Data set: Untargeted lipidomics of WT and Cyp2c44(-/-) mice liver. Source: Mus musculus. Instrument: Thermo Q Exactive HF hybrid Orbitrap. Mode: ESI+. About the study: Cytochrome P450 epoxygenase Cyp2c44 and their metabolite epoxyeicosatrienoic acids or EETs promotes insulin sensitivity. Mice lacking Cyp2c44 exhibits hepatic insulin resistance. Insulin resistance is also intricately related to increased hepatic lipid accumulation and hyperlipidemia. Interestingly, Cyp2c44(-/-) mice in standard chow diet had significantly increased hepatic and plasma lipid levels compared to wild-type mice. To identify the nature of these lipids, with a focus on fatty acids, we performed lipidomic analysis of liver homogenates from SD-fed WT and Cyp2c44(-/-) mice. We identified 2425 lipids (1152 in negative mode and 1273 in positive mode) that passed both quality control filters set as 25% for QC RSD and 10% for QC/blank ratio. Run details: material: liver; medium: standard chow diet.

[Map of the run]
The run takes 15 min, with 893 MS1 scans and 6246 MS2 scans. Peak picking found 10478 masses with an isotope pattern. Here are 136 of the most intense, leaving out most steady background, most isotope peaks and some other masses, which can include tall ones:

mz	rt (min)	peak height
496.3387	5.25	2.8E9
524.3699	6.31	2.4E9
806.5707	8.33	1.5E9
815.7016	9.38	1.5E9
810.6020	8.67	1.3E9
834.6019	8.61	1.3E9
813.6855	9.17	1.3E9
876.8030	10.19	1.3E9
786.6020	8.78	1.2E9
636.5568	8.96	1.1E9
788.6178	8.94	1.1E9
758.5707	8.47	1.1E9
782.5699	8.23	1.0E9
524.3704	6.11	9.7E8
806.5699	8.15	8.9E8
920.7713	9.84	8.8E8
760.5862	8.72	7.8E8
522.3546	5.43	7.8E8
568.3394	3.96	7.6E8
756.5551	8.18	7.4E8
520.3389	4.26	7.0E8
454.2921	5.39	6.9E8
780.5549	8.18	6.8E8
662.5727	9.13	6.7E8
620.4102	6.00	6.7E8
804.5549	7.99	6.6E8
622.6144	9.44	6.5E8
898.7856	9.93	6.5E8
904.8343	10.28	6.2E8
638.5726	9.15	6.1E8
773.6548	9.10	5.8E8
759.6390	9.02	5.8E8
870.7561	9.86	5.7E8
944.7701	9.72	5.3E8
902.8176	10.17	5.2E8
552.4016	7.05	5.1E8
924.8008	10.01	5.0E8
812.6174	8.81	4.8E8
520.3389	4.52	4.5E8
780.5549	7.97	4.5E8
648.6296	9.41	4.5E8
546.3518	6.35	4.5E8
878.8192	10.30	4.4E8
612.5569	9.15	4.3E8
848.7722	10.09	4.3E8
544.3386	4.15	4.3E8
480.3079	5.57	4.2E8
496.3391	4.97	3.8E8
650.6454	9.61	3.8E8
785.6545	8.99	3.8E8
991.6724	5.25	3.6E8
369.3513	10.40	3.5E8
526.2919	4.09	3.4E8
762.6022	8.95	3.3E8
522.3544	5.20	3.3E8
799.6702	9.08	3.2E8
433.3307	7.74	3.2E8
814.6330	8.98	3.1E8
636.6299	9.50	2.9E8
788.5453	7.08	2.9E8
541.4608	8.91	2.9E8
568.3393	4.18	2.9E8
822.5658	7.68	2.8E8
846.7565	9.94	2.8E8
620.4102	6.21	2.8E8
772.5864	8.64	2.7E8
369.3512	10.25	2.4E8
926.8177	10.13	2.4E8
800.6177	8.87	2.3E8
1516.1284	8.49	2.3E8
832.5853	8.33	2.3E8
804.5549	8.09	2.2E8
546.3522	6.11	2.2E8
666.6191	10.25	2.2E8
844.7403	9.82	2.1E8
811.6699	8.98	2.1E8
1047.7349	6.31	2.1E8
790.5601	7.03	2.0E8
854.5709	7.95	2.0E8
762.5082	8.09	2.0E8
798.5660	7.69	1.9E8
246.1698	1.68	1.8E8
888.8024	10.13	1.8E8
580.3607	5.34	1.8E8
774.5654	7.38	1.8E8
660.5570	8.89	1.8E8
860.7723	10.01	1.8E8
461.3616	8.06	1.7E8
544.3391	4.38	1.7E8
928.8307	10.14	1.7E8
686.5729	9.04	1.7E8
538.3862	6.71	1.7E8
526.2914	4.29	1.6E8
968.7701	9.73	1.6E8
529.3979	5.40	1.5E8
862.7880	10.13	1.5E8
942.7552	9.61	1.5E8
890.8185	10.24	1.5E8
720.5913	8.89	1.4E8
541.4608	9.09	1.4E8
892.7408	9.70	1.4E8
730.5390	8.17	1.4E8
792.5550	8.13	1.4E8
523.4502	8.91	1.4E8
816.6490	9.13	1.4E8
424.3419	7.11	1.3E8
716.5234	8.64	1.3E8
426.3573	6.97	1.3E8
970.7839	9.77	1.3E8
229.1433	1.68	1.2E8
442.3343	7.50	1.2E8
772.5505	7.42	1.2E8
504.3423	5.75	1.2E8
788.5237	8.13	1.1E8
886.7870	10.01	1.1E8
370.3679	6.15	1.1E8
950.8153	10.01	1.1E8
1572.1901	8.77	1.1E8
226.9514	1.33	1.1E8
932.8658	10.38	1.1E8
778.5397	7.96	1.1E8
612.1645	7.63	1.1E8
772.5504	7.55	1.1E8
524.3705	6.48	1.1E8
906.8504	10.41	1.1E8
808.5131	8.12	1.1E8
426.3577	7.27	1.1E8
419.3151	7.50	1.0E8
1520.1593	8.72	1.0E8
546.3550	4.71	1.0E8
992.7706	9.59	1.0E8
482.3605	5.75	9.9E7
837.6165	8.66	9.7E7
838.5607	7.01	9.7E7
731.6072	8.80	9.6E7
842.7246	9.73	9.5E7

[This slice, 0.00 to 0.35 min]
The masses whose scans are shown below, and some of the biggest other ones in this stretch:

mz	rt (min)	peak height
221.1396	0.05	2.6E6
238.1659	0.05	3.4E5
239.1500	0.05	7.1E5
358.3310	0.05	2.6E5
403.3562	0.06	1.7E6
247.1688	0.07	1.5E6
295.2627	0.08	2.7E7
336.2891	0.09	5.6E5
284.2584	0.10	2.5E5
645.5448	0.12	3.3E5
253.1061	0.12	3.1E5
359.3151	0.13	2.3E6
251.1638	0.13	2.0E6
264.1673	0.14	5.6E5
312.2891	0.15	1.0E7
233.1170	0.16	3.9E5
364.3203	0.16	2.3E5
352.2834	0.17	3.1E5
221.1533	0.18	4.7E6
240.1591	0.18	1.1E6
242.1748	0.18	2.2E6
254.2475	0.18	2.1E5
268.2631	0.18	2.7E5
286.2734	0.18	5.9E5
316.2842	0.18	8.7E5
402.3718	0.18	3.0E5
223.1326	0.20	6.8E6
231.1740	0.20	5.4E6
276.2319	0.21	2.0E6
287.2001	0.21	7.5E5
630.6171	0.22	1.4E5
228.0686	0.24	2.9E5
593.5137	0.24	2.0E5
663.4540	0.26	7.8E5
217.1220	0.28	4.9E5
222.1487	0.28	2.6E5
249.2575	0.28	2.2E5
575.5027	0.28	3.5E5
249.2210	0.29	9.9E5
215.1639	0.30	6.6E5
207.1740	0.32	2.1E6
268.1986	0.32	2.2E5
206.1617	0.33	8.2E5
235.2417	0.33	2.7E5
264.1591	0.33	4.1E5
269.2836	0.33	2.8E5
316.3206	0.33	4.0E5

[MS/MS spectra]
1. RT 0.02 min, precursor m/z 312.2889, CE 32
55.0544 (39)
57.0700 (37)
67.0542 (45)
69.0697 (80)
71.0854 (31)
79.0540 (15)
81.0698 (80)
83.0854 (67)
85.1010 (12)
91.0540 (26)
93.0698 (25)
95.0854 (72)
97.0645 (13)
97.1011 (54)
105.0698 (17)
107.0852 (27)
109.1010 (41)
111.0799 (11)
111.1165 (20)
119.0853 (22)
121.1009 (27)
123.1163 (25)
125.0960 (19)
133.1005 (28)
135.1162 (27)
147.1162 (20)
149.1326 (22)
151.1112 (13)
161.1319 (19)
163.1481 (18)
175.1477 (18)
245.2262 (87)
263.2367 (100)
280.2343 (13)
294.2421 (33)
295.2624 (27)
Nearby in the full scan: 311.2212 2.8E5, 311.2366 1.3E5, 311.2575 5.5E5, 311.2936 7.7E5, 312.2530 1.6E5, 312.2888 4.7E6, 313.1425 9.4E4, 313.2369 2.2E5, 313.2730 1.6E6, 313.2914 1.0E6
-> Ion formula C19H38NO2+; adduct and structure open. Estimated probability 1.00.

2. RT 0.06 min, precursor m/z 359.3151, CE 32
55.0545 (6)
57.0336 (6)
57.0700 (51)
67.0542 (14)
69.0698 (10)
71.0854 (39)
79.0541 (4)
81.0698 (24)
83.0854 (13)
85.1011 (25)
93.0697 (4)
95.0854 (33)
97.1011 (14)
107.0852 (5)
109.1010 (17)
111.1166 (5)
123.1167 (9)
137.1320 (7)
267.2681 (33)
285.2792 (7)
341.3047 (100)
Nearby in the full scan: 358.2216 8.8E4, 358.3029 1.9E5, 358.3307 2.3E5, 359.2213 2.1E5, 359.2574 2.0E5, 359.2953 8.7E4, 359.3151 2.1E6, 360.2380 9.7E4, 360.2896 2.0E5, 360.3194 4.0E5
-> Ion formula C21H43O4+; adduct and structure open. Estimated probability 1.00. Likely class: Glycerolipids.

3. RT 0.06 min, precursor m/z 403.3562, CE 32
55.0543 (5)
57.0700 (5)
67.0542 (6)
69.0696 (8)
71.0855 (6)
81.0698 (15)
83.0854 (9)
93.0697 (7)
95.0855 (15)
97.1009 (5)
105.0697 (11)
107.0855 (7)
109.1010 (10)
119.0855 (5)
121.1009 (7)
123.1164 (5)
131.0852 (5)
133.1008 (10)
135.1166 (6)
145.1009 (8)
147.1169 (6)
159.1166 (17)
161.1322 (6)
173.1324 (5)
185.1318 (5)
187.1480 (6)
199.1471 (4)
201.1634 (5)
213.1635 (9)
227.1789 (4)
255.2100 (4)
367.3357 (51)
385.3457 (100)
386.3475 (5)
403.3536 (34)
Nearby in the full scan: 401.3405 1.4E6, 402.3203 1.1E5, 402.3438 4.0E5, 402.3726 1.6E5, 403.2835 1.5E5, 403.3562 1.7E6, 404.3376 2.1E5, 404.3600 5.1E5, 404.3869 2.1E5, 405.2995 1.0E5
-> Ion C27H47O2+, likely [M+H]+ of C27H46O2; structure open. Estimated probability 0.82. Likely class: Steroids and steroid derivatives.
Candidates for C27H46O2 [M+H]+, with the chance of each: CC(C)CCCC(C)C1CCC2C3CC4OC45CC(O)CCC5(C)C3CCC12C (0.12); 4beta-hydroxy-cholesterol (LMST01010014), CC(C)CCCC(C)C1CCC2C3CC=C4C(O)C(O)CCC4(C)C3CCC12C (0.12); 5Alpha-Cholestan-3Beta-Ol-6-One, CC(C)CCCC(C)C1CCC2C3CC(=O)C4CC(O)CCC4(C)C3CCC12C (0.07); CC(C)CCCC(C)C1CC(O)C2C3=C(CCC12C)C1(C)CCC(O)CC1CC3 (0.05); CC(C)CCCC(C)C1CCC2C3CC(=O)C4CCC(O)CC4(C)C3CCC12C (0.03); none of these (0.61)

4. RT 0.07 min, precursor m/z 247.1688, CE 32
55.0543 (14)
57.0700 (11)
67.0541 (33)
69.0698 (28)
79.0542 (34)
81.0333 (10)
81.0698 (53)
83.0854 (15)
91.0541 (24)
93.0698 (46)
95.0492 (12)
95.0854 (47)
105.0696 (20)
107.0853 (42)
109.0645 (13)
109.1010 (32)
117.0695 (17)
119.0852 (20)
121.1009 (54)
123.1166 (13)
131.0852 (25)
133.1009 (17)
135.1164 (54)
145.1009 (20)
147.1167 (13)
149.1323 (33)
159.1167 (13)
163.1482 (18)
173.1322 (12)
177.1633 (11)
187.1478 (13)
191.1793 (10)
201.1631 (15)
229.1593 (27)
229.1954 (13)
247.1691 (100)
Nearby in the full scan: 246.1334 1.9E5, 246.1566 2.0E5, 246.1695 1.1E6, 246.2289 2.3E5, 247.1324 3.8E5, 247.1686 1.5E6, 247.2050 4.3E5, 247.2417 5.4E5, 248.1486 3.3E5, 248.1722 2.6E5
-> Ion formula C16H23O2+; adduct and structure open. Estimated probability 1.00.

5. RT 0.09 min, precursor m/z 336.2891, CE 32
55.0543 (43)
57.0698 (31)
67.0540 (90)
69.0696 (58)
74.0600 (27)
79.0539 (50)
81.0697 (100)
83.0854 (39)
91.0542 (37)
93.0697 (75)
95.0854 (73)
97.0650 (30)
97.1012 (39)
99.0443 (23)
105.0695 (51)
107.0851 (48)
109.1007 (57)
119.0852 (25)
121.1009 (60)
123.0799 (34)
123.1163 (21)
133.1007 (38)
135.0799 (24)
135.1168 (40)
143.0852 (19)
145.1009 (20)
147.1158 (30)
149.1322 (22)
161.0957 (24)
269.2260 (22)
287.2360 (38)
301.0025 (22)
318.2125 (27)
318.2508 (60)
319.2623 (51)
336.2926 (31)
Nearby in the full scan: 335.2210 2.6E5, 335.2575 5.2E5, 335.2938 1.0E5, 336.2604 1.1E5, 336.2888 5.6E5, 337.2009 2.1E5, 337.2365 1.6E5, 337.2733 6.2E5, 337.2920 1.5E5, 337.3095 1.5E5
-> Ion formula C21H38NO2+; adduct and structure open. Estimated probability 0.99.

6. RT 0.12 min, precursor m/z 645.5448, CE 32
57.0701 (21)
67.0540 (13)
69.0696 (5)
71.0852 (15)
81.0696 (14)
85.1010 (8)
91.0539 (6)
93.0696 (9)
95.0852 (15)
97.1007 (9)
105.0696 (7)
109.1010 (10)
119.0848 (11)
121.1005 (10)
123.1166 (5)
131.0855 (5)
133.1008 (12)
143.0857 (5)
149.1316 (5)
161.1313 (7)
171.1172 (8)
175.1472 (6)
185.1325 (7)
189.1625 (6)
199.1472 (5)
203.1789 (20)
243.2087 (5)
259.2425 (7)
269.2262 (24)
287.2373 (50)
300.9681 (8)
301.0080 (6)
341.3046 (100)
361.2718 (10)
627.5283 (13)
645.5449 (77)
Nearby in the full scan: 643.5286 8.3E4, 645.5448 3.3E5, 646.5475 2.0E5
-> Ion C41H73O5+, likely [M+H]+ of C41H72O5; structure open. Estimated probability 0.98.

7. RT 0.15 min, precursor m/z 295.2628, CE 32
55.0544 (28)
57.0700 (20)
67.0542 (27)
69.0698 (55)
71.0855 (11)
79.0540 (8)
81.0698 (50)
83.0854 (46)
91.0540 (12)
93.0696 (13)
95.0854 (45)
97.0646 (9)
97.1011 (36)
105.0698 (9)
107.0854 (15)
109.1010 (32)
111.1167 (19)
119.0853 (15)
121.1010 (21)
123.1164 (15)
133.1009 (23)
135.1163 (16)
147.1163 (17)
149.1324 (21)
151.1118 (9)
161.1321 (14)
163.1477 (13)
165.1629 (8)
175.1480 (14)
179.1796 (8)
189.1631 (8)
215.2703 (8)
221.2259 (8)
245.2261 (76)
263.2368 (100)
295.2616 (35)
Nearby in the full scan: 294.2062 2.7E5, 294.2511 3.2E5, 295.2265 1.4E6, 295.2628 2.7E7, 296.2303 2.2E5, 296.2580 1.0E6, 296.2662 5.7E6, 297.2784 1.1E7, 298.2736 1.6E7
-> Ion formula C19H35O2+; adduct and structure open. Estimated probability 1.00. Likely class: Fatty Acyls.

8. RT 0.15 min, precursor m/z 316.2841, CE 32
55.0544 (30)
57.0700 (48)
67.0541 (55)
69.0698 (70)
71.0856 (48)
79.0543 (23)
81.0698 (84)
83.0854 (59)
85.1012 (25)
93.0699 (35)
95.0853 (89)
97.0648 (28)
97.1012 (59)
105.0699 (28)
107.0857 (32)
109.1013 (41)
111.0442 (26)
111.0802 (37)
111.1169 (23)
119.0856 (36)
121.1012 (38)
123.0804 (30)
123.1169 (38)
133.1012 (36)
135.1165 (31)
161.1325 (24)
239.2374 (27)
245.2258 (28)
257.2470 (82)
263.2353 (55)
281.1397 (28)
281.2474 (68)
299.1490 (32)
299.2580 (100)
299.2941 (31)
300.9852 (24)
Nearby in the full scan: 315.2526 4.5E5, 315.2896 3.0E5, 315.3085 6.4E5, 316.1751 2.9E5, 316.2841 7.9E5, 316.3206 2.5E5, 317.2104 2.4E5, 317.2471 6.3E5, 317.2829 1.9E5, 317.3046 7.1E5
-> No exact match. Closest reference: Neodihydroprotolichesterinic acid, CC1C(=O)OC(CCCCCCCCCC(C)(C)C)C1C(=O)O ([M+NH4]+ 344.2795), shifted by -27.9949 (-CO). 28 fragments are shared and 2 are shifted. Likely C18H34O3, observed as [M+NH4]+. The formula is firmer than the structure.

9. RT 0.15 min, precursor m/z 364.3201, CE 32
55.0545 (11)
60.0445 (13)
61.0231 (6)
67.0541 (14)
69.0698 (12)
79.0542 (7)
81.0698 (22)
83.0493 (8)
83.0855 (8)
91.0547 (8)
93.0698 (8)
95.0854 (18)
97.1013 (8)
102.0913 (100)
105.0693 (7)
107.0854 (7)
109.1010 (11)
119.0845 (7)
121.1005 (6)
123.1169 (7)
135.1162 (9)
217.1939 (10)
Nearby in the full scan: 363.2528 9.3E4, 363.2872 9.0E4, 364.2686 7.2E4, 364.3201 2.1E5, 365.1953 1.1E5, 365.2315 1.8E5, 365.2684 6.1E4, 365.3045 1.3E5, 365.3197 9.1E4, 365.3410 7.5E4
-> Ion formula C23H42NO2+; adduct and structure open. Estimated probability 1.00.

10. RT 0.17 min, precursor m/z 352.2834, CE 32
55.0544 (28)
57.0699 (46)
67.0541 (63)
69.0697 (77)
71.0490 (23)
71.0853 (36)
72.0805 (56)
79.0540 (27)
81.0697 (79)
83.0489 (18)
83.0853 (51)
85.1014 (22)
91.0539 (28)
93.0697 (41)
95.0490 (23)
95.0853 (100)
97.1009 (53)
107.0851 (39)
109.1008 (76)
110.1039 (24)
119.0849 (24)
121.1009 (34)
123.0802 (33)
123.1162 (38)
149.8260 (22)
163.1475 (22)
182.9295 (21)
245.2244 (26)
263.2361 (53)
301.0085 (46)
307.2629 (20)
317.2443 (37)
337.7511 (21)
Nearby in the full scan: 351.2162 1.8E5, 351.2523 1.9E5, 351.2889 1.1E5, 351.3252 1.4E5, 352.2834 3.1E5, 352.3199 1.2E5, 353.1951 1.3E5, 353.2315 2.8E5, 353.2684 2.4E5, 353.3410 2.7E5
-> Ion formula C21H38NO3+; adduct and structure open. Estimated probability 0.99.

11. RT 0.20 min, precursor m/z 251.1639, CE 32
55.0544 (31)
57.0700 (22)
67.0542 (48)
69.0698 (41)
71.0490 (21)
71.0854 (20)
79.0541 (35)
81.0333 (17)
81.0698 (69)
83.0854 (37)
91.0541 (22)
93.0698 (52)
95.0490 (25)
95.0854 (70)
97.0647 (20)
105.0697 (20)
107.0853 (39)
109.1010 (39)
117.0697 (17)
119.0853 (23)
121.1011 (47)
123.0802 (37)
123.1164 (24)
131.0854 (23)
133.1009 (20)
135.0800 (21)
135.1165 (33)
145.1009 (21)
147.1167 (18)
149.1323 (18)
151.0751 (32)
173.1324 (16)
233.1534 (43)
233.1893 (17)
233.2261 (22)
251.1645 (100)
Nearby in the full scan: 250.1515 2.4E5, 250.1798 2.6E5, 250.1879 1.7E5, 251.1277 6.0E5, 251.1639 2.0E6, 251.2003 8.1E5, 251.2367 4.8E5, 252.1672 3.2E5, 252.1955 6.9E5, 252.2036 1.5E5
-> Ion formula C15H23O3+; adduct and structure open. Estimated probability 1.00.

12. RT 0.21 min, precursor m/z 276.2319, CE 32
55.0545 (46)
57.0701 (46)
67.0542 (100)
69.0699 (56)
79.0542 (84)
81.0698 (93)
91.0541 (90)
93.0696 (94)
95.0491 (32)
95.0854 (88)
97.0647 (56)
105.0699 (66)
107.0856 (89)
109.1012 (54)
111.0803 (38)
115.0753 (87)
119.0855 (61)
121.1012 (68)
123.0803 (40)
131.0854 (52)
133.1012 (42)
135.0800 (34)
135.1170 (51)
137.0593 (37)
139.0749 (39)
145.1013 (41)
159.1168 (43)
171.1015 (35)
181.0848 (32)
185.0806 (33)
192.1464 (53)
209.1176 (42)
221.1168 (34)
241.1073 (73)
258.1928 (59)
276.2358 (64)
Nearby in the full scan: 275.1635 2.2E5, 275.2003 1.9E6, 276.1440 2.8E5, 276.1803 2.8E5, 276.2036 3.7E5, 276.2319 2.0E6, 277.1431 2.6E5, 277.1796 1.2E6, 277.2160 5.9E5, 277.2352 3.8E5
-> Ion formula probably C18H30NO+. Estimated probability 0.56.

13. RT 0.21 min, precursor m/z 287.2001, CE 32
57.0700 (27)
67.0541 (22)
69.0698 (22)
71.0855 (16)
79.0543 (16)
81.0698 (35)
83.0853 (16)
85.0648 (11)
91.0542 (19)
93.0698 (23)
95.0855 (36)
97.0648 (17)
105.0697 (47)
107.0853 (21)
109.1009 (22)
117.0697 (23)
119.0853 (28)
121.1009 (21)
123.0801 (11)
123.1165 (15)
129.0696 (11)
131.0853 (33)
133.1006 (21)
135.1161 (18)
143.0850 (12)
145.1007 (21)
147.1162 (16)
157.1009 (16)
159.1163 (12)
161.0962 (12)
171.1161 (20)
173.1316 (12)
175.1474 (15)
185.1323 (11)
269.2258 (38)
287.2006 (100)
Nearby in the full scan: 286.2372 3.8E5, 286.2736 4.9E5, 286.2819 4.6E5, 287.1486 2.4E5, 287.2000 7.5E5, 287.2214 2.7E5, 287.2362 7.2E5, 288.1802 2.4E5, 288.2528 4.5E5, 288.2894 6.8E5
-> Ion formula C19H27O2+; adduct and structure open. Estimated probability 0.98.

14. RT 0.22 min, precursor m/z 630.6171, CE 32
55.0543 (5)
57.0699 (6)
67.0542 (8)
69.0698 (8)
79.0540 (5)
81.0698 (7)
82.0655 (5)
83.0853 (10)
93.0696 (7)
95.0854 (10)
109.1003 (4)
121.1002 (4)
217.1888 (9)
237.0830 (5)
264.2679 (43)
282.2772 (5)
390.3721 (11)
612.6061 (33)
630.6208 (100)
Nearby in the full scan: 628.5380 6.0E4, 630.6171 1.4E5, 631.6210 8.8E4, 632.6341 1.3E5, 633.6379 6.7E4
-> [M+H-H2O]+ of Cer 18:1;O2/24:1, C42H81NO3 (rule-based lipid annotation). Double-bond positions are not determined.

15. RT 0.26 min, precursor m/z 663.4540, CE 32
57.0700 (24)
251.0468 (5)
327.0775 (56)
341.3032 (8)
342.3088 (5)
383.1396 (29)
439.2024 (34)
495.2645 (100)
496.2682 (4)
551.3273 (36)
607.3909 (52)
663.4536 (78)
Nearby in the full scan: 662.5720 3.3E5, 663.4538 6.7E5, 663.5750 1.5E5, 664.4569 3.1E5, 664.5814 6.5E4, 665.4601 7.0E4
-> [M+H]+ of C42H63O4P. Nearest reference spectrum Tris(2,4-di-tert-butylphenyl)phosphate, CC(C)(C)c1ccc(OP(=O)(Oc2ccc(C(C)(C)C)cc2C(C)(C)C)Oc2ccc(C(C)(C)C)cc2C(C)(C)C)c(C(C)(C)C)c1; the fit is partial, so an isomer is as likely.

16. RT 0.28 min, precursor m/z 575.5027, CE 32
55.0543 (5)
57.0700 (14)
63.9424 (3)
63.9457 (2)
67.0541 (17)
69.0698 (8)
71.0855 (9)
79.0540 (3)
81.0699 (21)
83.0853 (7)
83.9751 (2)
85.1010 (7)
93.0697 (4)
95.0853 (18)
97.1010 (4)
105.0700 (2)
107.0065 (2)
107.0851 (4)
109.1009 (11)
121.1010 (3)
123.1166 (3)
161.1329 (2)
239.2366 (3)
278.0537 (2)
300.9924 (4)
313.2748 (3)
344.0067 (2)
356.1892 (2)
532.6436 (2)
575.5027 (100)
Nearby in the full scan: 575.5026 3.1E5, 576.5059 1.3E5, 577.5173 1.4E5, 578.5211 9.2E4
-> Ion formula C37H67O4+; adduct and structure open. Estimated probability 1.00.

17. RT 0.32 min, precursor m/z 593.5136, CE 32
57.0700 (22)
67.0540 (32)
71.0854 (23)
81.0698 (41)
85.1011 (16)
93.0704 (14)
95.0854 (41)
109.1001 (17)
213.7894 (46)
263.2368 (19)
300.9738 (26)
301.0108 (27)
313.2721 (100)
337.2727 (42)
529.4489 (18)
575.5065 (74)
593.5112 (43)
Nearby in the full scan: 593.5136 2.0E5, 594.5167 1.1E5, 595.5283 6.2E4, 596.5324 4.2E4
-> Ion formula probably C37H69O5+.

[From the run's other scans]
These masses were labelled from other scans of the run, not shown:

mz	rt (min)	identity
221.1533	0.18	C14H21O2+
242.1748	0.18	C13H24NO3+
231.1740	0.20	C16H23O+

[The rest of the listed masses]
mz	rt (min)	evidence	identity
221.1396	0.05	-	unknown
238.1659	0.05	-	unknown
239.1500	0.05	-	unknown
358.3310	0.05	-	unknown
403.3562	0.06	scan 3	probably C27H46O2 [M+H]+
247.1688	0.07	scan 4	C16H23O2+
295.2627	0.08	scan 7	C19H35O2+
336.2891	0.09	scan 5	C21H38NO2+
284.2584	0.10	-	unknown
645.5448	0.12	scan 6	probably C41H72O5 [M+H]+
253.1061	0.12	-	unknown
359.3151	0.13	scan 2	C21H43O4+
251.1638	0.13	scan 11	C15H23O3+
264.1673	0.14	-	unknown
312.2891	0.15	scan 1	C19H38NO2+
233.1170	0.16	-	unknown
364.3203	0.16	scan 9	C23H42NO2+
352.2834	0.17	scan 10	C21H38NO3+
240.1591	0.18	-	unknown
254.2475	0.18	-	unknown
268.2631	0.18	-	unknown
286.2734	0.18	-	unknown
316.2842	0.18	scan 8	probably C18H34O3 [M+NH4]+
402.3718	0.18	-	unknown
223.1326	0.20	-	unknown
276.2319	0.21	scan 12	tentatively C18H30NO+
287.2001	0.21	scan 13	C19H27O2+
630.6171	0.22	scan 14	Cer 18:1;O2/24:1, C42H81NO3 [M+H-H2O]+
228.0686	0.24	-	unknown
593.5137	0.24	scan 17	tentatively C37H69O5+
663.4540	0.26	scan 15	tentatively Tris(2,4-di-tert-butylphenyl)phosphate or an isomer, C42H63O4P [M+H]+, usually a lab contaminant
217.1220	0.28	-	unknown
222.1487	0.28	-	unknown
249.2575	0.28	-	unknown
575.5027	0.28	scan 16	C37H67O4+
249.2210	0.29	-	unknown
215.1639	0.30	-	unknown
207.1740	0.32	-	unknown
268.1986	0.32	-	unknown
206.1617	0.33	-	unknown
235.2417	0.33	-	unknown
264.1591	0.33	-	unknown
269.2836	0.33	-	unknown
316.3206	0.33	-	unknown